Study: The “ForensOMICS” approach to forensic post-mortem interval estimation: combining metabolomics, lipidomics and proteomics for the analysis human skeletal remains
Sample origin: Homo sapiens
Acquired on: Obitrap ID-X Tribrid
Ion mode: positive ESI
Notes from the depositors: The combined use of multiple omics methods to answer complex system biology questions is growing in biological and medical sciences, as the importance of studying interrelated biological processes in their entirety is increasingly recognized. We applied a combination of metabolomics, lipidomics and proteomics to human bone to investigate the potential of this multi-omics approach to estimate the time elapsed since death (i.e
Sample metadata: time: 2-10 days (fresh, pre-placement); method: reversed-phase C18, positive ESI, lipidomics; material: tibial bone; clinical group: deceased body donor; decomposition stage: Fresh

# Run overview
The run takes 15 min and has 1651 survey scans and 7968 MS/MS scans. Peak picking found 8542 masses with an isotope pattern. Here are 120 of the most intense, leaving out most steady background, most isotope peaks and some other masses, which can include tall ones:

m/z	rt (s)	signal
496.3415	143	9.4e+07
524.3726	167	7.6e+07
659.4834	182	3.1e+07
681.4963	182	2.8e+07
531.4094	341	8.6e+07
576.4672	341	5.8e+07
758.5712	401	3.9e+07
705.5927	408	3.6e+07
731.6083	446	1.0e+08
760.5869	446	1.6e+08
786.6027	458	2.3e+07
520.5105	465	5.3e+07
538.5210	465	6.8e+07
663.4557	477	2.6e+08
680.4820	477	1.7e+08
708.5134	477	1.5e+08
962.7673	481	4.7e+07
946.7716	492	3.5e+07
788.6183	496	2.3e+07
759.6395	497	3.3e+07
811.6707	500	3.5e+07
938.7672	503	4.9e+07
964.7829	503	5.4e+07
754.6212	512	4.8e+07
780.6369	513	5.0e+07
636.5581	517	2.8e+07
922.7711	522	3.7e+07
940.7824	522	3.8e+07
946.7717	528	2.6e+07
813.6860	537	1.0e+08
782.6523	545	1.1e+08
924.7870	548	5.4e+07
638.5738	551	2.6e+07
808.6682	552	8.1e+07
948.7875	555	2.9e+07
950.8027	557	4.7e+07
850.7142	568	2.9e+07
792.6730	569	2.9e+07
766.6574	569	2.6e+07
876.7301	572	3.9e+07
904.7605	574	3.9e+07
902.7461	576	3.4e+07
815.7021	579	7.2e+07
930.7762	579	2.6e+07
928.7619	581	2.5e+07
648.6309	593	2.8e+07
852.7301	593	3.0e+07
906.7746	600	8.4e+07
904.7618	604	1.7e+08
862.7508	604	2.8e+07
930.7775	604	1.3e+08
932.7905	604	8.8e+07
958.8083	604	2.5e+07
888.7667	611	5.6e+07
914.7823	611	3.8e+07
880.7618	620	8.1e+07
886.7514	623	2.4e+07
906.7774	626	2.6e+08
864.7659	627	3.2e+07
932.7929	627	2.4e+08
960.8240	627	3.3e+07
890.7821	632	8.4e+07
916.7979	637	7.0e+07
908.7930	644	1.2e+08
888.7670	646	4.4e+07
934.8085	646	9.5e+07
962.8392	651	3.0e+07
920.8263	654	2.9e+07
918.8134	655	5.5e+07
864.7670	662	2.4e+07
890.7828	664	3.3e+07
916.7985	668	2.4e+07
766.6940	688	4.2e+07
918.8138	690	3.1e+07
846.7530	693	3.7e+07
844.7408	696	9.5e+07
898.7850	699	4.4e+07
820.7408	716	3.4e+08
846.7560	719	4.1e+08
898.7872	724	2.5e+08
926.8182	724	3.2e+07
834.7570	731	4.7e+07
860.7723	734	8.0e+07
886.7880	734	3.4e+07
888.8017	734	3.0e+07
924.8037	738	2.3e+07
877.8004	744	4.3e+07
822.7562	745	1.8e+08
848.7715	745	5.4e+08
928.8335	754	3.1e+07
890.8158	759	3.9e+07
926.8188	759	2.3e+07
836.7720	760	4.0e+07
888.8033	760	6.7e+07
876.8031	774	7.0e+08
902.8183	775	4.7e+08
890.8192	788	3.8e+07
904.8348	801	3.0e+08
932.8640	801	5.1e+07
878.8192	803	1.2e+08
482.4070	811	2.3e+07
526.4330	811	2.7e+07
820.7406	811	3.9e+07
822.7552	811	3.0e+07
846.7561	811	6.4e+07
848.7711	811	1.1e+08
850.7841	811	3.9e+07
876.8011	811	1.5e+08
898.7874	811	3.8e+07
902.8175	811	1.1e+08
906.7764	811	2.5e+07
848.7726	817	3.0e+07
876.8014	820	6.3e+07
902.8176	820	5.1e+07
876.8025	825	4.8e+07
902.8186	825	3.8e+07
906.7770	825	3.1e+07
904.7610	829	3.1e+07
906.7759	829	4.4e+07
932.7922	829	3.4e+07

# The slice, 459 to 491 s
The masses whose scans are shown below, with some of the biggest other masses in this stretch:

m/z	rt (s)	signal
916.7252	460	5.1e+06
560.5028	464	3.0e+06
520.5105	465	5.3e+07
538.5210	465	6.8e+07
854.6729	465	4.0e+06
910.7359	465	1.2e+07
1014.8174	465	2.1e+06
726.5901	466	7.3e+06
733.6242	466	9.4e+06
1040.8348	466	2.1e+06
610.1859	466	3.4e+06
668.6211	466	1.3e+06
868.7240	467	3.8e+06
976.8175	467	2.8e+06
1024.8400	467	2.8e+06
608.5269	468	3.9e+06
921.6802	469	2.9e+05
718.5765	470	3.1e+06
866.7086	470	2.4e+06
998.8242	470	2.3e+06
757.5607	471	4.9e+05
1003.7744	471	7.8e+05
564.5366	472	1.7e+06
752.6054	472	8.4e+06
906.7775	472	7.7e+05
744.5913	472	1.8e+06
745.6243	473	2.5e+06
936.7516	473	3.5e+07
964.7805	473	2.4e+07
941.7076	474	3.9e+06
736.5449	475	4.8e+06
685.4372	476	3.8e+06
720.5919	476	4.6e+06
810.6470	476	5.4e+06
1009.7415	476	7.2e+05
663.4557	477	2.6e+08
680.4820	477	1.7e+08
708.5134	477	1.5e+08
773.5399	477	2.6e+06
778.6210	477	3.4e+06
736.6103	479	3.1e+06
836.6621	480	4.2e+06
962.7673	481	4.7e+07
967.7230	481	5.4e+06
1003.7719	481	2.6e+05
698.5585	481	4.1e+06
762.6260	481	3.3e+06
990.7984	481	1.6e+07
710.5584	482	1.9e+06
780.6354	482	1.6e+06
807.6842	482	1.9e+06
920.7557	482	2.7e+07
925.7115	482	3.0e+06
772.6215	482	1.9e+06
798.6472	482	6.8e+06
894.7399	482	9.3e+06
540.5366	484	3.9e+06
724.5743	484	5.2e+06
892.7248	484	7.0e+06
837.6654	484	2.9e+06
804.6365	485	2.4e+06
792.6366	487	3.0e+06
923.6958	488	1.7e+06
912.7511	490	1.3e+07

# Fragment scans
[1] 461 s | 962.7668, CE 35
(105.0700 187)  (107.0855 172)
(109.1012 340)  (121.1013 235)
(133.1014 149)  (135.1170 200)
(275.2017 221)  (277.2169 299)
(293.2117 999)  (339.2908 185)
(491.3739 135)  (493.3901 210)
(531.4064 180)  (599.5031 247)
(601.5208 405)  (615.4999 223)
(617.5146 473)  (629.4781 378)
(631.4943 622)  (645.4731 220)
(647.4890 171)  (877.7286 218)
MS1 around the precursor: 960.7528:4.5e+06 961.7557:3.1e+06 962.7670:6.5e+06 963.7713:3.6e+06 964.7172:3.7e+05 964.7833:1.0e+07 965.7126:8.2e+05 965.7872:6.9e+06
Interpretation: Tentative composition C57H104NO10+.
Peak formulas, by exact mass: 105.0700 C8H9+ | 107.0855 C8H11+ | 109.1012 C8H13+ | 133.1014 C10H13+ | 275.2017 C18H27O2+ | 277.2169 C18H29O2+ | 293.2117 C18H29O3+ | 339.2908 C21H39O3+ | 491.3739 C30H51O5+ | 493.3901 C30H53O5+ | 531.4064 C33H55O5+ | 599.5031 C39H67O4+ | 601.5208 C39H69O4+ | 615.4999 C39H67O5+ | 617.5146 C39H69O5+ | 629.4781 C39H65O6+ | 631.4943 C39H67O6+ | 645.4731 C39H65O7+ | 647.4890 C39H67O7+

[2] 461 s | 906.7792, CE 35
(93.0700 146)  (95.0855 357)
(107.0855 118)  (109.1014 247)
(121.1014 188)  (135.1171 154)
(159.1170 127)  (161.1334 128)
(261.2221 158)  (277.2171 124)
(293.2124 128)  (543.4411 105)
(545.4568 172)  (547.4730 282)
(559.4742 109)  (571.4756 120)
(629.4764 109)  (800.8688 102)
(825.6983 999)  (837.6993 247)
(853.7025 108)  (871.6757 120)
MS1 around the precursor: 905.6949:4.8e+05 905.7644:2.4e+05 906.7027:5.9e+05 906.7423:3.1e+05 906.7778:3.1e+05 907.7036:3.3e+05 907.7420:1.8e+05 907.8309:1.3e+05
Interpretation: Tentative composition C55H104NO8+. The spectrum may be mixed.
Peak formulas, by exact mass: 93.0700 C7H9+ | 95.0855 C7H11+ | 107.0855 C8H11+ | 109.1014 C8H13+ | 159.1170 C12H15+ | 161.1334 C12H17+ | 261.2221 C18H29O+ | 277.2171 C18H29O2+ | 293.2124 C18H29O3+ | 545.4568 C35H61O4+ | 547.4730 C35H63O4+ | 559.4742 C36H63O4+ | 825.6983 C53H93O6+

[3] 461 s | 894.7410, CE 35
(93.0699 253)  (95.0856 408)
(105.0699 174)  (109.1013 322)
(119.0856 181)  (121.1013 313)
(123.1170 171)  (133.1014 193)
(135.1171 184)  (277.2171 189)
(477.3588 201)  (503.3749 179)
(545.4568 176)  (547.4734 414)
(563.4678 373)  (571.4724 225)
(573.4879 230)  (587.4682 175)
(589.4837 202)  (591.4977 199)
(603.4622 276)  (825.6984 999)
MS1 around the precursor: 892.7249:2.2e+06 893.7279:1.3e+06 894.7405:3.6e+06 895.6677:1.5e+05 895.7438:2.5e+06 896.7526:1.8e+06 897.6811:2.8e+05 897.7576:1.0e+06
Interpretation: Low-mass fragments fit 133.1014 C10H13+, 123.1170 C9H15+, 119.0856 C9H11+, 109.1013 C8H13+, 105.0699 C8H9+, 95.0856 C7H11+, 93.0699 C7H9+.

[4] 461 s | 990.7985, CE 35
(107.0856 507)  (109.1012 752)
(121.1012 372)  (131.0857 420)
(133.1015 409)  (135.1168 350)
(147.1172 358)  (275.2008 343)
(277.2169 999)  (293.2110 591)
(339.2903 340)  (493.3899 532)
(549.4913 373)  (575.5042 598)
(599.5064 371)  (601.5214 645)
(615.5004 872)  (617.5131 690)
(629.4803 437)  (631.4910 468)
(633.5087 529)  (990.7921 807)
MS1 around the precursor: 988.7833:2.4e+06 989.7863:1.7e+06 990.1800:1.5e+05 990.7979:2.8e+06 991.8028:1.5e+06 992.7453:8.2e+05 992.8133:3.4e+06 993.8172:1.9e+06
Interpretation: Low-mass fragments fit 147.1172 C11H15+, 133.1015 C10H13+, 131.0857 C10H11+, 109.1012 C8H13+, 107.0856 C8H11+.

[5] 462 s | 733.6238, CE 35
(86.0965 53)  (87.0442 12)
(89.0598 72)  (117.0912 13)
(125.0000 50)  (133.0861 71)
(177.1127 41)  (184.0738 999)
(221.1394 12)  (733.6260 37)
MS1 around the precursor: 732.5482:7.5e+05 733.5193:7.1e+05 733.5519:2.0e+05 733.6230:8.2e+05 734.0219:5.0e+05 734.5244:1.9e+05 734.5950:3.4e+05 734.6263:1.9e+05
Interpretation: C41H86N2O6P+; most likely C41H85N2O6P as [M+H]+. No structure assigned. The spectrum may be mixed.
Peak formulas, by exact mass: 86.0965 C5H12N+ | 125.0000 C2H6O4P+ | 184.0738 C5H15NO4P+ | 733.6260 precursor

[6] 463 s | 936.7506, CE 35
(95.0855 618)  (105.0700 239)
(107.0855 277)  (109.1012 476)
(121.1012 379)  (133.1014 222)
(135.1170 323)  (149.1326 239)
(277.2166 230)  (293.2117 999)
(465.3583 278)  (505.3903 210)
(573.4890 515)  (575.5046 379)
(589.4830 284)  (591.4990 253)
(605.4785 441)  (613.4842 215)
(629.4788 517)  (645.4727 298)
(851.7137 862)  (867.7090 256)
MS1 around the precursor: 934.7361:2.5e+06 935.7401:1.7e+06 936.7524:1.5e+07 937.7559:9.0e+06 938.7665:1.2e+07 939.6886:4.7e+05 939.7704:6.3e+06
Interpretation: Low-mass fragments fit 149.1326 C11H17+, 133.1014 C10H13+, 109.1012 C8H13+, 107.0855 C8H11+, 105.0700 C8H9+, 95.0855 C7H11+.

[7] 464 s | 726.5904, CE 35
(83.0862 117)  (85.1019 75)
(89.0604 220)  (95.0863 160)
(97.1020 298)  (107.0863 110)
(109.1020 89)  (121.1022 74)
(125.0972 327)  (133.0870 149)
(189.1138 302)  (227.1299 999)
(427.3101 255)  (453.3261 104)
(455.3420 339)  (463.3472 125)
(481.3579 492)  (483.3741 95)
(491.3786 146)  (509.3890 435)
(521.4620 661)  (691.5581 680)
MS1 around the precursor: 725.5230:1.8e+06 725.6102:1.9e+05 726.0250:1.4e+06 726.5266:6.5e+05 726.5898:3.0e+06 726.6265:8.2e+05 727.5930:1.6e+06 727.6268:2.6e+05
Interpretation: Tentative composition C42H80NO8+. The spectrum may be mixed.

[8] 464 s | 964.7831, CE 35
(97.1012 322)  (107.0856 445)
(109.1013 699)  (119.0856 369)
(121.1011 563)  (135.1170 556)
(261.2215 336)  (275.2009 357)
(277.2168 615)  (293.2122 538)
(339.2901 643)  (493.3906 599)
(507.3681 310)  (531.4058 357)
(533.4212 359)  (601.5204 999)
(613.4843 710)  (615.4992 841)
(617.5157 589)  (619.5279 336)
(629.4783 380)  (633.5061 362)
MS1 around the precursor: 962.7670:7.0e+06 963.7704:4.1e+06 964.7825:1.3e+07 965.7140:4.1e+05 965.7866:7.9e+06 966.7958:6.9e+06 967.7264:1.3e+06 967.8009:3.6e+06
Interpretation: Low-mass fragments fit 119.0856 C9H11+, 109.1013 C8H13+, 107.0856 C8H11+, 97.1012 C7H13+.

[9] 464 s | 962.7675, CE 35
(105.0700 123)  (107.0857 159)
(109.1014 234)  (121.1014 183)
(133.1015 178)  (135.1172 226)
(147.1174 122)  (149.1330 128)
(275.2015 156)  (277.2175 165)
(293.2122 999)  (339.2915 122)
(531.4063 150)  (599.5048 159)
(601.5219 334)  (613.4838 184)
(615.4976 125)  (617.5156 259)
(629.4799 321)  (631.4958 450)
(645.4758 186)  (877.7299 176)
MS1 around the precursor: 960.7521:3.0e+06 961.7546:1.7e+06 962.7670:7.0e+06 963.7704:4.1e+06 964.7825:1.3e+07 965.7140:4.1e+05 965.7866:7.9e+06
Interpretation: Tentative composition C57H104NO10+.
Peak formulas, by exact mass: 105.0700 C8H9+ | 107.0857 C8H11+ | 109.1014 C8H13+ | 133.1015 C10H13+ | 147.1174 C11H15+ | 149.1330 C11H17+ | 275.2015 C18H27O2+ | 277.2175 C18H29O2+ | 293.2122 C18H29O3+ | 339.2915 C24H37N+• | 531.4063 C33H55O5+ | 599.5048 C39H67O4+ | 601.5219 C39H69O4+ | 613.4838 C39H65O5+ | 615.4976 C39H67O5+ | 617.5156 C39H69O5+ | 629.4799 C39H65O6+ | 631.4958 C39H67O6+ | 645.4758 C39H65O7+

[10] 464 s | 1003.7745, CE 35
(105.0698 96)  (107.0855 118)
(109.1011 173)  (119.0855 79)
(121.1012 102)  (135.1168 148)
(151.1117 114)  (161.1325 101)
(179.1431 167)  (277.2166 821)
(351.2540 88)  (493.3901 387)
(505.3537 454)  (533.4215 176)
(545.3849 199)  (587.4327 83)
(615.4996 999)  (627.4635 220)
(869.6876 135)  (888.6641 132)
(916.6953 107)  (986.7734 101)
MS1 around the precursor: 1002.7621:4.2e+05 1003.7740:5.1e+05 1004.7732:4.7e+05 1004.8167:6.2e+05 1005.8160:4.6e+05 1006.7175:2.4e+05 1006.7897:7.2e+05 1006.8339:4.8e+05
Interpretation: Low-mass fragments fit 161.1325 C12H17+, 151.1117 C10H15O+, 119.0855 C9H11+, 109.1011 C8H13+, 107.0855 C8H11+, 105.0698 C8H9+.

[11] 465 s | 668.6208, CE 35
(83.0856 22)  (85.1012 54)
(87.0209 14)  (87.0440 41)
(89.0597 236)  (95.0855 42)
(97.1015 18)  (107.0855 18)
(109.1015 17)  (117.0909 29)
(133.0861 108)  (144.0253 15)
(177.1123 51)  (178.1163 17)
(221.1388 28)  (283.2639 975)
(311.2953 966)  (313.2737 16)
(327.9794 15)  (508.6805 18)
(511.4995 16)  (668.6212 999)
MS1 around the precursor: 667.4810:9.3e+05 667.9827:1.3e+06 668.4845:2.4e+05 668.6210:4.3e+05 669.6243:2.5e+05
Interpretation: Tentative composition C41H82NO5+. A better scan would help confirm this. The spectrum may be mixed.
Peak formulas, by exact mass: 85.1012 C6H13+ | 87.0440 C4H7O2+ | 95.0855 C7H11+ | 283.2639 C18H35O2+ | 311.2953 C20H39O2+ | 668.6212 precursor

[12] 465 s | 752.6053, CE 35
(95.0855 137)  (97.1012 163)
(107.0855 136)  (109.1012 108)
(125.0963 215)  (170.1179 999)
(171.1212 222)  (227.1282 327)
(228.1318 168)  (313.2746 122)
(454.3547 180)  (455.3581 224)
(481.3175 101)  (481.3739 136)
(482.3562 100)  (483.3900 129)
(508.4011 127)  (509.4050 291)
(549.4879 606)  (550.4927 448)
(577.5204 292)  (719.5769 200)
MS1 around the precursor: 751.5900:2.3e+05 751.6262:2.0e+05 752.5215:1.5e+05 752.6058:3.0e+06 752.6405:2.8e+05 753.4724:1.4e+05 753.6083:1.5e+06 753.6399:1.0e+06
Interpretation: Ion formula C44H82NO8+; adduct and structure open. Class: Glycerolipids. A better scan would help confirm this.
Peak formulas, by exact mass: 95.0855 C7H11+ | 97.1012 C7H13+ | 107.0855 C8H11+ | 109.1012 C8H13+ | 125.0963 C8H13O+ | 170.1179 C9H16NO2+ | 227.1282 C12H19O4+ | 313.2746 C19H37O3+ | 454.3547 C26H48NO5+ | 481.3175 C27H45O7+ | 481.3739 C25H53O8+ | 508.4011 C30H54NO5+ | 509.4050 C27H57O8+ | 549.4879 C35H65O4+ | 577.5204 C37H69O4+

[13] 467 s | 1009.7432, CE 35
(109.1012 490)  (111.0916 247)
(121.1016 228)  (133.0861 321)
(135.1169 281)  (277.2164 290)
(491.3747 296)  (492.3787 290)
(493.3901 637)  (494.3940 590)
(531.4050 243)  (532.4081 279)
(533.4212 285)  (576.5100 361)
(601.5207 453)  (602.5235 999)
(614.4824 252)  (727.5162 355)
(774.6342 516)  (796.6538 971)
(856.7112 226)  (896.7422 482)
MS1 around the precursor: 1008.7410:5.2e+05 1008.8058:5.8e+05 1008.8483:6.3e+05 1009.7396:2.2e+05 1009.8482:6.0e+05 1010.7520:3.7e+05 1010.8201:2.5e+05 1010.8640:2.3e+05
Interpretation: Low-mass fragments fit 133.0861 C6H13O3+, 111.0916 C6H11N2+, 109.1012 C8H13+. The spectrum may be mixed.

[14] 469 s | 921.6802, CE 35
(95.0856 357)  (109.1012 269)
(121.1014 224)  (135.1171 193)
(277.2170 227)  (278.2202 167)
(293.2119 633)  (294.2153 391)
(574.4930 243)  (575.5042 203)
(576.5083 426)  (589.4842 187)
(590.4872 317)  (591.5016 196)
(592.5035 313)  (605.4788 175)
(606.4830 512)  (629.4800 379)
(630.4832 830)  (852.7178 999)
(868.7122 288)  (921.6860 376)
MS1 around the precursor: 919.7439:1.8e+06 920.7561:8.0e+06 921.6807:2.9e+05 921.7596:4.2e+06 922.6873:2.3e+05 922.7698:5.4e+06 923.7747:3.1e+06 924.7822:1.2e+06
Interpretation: Tentative composition C55H94NaO9+. This ion alone may not settle the call. The spectrum may be mixed.
Peak formulas, by exact mass: 95.0856 C7H11+ | 109.1012 C8H13+ | 277.2170 C18H29O2+ | 293.2119 C18H29O3+ | 575.5042 C37H67O4+ | 589.4842 C37H65O5+ | 605.4788 C37H65O6+ | 629.4800 C39H65O6+ | 921.6860 precursor

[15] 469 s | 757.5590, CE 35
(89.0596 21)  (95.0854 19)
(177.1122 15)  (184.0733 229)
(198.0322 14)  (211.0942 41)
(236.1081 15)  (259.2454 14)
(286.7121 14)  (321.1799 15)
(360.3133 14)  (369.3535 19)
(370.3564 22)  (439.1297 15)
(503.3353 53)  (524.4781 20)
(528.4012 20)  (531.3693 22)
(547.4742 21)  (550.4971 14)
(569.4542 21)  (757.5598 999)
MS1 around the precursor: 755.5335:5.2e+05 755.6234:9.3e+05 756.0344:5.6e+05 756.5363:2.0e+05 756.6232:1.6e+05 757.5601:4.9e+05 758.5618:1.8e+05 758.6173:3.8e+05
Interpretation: Low-mass fragments fit 95.0854 C7H11+, 89.0596 C4H9O2+.

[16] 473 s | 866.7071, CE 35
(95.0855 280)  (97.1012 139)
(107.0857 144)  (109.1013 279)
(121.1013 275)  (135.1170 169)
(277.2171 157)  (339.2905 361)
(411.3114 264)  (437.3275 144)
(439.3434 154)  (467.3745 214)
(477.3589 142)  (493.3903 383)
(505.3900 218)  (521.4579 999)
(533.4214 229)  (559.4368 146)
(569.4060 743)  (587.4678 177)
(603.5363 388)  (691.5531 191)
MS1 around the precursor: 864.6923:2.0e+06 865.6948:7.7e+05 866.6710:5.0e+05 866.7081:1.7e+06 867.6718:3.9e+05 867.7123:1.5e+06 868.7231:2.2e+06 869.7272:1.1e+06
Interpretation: Low-mass fragments fit 109.1013 C8H13+, 107.0857 C8H11+, 97.1012 C7H13+, 95.0855 C7H11+.

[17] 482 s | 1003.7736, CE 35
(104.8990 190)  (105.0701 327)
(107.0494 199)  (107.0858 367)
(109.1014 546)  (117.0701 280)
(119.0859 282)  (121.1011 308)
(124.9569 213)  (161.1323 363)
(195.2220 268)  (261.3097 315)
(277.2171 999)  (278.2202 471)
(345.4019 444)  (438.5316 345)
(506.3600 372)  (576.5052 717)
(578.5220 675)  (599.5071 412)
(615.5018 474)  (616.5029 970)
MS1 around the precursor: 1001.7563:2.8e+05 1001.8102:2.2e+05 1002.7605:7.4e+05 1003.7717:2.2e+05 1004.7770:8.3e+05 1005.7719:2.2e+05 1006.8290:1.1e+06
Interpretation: Low-mass fragments fit 161.1323 C12H17+, 119.0859 C9H11+, 117.0701 C9H9+, 109.1014 C8H13+, 107.0858 C8H11+, 107.0494 C7H7O+, 105.0701 C8H9+.

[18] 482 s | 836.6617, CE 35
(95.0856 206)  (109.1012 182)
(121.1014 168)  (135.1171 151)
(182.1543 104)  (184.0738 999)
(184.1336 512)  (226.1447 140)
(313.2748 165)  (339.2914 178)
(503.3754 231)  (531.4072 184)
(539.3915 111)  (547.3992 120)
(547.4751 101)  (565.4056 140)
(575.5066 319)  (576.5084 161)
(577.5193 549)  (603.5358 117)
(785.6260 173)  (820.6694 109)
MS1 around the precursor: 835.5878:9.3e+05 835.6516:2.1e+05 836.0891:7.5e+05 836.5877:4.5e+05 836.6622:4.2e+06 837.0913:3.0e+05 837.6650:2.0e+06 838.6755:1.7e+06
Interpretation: Low-mass fragments fit 109.1012 C8H13+, 95.0856 C7H11+.

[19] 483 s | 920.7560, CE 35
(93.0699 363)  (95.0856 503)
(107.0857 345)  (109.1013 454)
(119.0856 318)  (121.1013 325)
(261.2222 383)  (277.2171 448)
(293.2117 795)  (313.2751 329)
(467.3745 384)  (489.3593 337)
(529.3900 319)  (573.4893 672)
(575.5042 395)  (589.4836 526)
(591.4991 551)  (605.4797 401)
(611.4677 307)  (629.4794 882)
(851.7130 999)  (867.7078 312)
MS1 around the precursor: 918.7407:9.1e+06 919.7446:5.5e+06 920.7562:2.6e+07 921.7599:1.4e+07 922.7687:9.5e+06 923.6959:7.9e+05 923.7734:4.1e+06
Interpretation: Tentative composition C55H102NO9+.
Peak formulas, by exact mass: 93.0699 C7H9+ | 95.0856 C7H11+ | 107.0857 C8H11+ | 109.1013 C8H13+ | 119.0856 C9H11+ | 261.2222 C18H29O+ | 277.2171 C18H29O2+ | 293.2117 C18H29O3+ | 313.2751 C19H37O3+ | 467.3745 C28H51O5+ | 489.3593 C30H49O5+ | 573.4893 C37H65O4+ | 575.5042 C37H67O4+ | 589.4836 C37H65O5+ | 591.4991 C37H67O5+ | 605.4797 C37H65O6+ | 867.7078 C55H95O7+

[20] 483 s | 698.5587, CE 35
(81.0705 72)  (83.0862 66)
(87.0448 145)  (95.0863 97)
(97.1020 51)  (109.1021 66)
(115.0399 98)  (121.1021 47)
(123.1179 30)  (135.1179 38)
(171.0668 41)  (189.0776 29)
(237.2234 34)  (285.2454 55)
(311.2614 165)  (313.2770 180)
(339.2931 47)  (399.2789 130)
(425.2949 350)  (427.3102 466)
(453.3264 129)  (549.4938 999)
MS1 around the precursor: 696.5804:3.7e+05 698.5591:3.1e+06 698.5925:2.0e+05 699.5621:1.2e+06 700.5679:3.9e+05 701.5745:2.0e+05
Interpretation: Tentative composition C40H76NO8+. A better scan would help confirm this.

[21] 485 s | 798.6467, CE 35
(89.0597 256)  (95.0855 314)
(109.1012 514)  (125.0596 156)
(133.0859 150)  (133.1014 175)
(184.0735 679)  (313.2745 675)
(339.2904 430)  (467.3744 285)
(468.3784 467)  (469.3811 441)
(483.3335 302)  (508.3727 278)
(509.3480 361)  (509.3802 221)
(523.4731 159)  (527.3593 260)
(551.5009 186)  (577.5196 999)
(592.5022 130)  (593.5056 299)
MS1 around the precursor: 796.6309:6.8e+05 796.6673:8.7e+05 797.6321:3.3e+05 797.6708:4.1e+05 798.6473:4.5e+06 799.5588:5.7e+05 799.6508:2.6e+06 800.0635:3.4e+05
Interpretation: Low-mass fragments fit 133.1014 C10H13+, 133.0859 C6H13O3+, 125.0596 C7H9O2+, 109.1012 C8H13+, 95.0855 C7H11+, 89.0597 C4H9O2+.

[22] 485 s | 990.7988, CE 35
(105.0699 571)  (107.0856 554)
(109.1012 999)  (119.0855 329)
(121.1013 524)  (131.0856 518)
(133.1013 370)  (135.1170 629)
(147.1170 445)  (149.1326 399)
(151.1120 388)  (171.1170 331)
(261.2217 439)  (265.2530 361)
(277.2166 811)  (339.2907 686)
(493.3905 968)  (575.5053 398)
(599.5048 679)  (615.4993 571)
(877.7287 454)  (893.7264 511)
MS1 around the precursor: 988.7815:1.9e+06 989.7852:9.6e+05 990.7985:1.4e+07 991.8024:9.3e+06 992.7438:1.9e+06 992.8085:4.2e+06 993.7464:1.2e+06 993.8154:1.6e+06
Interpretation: Low-mass fragments fit 171.1170 C13H15+, 151.1120 C10H15O+, 149.1326 C11H17+, 147.1170 C11H15+, 133.1013 C10H13+, 131.0856 C10H11+, 119.0855 C9H11+, 109.1012 C8H13+, 107.0856 C8H11+, 105.0699 C8H9+.

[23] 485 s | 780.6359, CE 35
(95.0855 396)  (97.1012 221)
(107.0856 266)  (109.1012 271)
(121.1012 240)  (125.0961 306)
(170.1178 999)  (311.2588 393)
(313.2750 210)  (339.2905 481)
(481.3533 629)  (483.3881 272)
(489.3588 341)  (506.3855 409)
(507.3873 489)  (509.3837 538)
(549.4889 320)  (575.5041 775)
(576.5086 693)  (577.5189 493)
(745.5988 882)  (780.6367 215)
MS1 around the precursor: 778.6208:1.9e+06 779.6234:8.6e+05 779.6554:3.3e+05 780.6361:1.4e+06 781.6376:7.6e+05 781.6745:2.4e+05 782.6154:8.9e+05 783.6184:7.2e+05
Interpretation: Losses from the precursor: H2O + NH3 to 745.5988. Low-mass fragments fit 170.1178 C9H16NO2+, 125.0961 C8H13O+, 109.1012 C8H13+, 107.0856 C8H11+, 97.1012 C7H13+, 95.0855 C7H11+.

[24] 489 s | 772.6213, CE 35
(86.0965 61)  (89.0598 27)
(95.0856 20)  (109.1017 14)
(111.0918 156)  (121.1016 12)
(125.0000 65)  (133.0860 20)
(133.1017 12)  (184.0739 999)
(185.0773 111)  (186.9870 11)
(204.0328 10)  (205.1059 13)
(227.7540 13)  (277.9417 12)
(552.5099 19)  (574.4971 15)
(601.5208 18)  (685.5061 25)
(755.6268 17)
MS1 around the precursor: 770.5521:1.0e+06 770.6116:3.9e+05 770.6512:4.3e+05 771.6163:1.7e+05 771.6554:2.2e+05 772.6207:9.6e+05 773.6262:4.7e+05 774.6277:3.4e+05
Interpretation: Level 3: PC O-36:2 | C44H86NO7P | [M+H]+.
Peak formulas, by exact mass: 86.0965 C5H12N+ | 125.0000 C2H6O4P+ | 184.0739 C5H15NO4P+

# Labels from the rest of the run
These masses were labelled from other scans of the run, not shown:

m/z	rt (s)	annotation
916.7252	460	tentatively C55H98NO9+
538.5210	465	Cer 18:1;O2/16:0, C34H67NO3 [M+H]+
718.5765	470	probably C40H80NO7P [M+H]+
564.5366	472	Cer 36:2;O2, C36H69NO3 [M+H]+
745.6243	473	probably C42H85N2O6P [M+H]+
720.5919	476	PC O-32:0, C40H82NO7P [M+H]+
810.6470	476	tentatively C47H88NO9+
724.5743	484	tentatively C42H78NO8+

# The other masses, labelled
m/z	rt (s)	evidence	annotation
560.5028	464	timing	probably [M+Na]+ of the molecule that gives 538.5210 (Cer 18:1;O2/16:0)
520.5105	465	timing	probably [M+H-H2O]+ of the molecule that gives 538.5210 (Cer 18:1;O2/16:0)
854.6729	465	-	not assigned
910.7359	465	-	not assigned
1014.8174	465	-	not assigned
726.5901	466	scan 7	tentatively C42H80NO8+ (the spectrum may be mixed)
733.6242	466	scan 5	probably C41H85N2O6P [M+H]+ (the spectrum may be mixed)
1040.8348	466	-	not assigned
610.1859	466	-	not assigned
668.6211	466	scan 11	tentatively C41H82NO5+ (the spectrum may be mixed)
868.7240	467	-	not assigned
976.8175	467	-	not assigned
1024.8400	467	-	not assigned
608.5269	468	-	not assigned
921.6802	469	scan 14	tentatively C55H94NaO9+ (the spectrum may be mixed)
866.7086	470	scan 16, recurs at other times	not assigned (perhaps background, or a peak's tail)
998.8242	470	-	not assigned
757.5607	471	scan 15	not assigned
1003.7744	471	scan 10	not assigned
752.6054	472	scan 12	probably C44H82NO8+
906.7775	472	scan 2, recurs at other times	tentatively C55H104NO8+ (the spectrum may be mixed) (perhaps background, or a peak's tail)
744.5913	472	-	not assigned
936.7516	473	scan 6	not assigned
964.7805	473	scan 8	not assigned
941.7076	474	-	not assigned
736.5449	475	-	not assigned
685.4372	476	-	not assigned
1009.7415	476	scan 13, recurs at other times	not assigned (perhaps background, or a peak's tail)
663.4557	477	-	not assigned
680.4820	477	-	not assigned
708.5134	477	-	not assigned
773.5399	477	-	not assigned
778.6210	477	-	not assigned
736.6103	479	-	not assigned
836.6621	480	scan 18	not assigned
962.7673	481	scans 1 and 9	tentatively C57H104NO10+
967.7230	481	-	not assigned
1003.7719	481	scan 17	not assigned
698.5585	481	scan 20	tentatively C40H76NO8+
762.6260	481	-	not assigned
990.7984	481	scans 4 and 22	not assigned
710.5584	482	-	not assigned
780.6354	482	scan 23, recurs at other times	not assigned (perhaps background, or a peak's tail)
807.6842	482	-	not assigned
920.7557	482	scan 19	tentatively C55H102NO9+
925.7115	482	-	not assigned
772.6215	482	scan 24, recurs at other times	PC O-36:2, C44H86NO7P [M+H]+ (perhaps background, or a peak's tail)
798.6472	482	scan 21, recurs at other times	not assigned (perhaps background, or a peak's tail)
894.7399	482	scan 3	not assigned
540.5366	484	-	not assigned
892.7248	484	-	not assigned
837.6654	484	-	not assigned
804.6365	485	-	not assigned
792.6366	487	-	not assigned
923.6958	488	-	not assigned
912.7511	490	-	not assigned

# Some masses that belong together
- At 465 s, 3 masses probably come from one molecule, Cer 18:1;O2/16:0 (C34H67NO3): 538.5210 [M+H]+, 560.5028 [M+Na]+ and 520.5105 [M+H-H2O]+.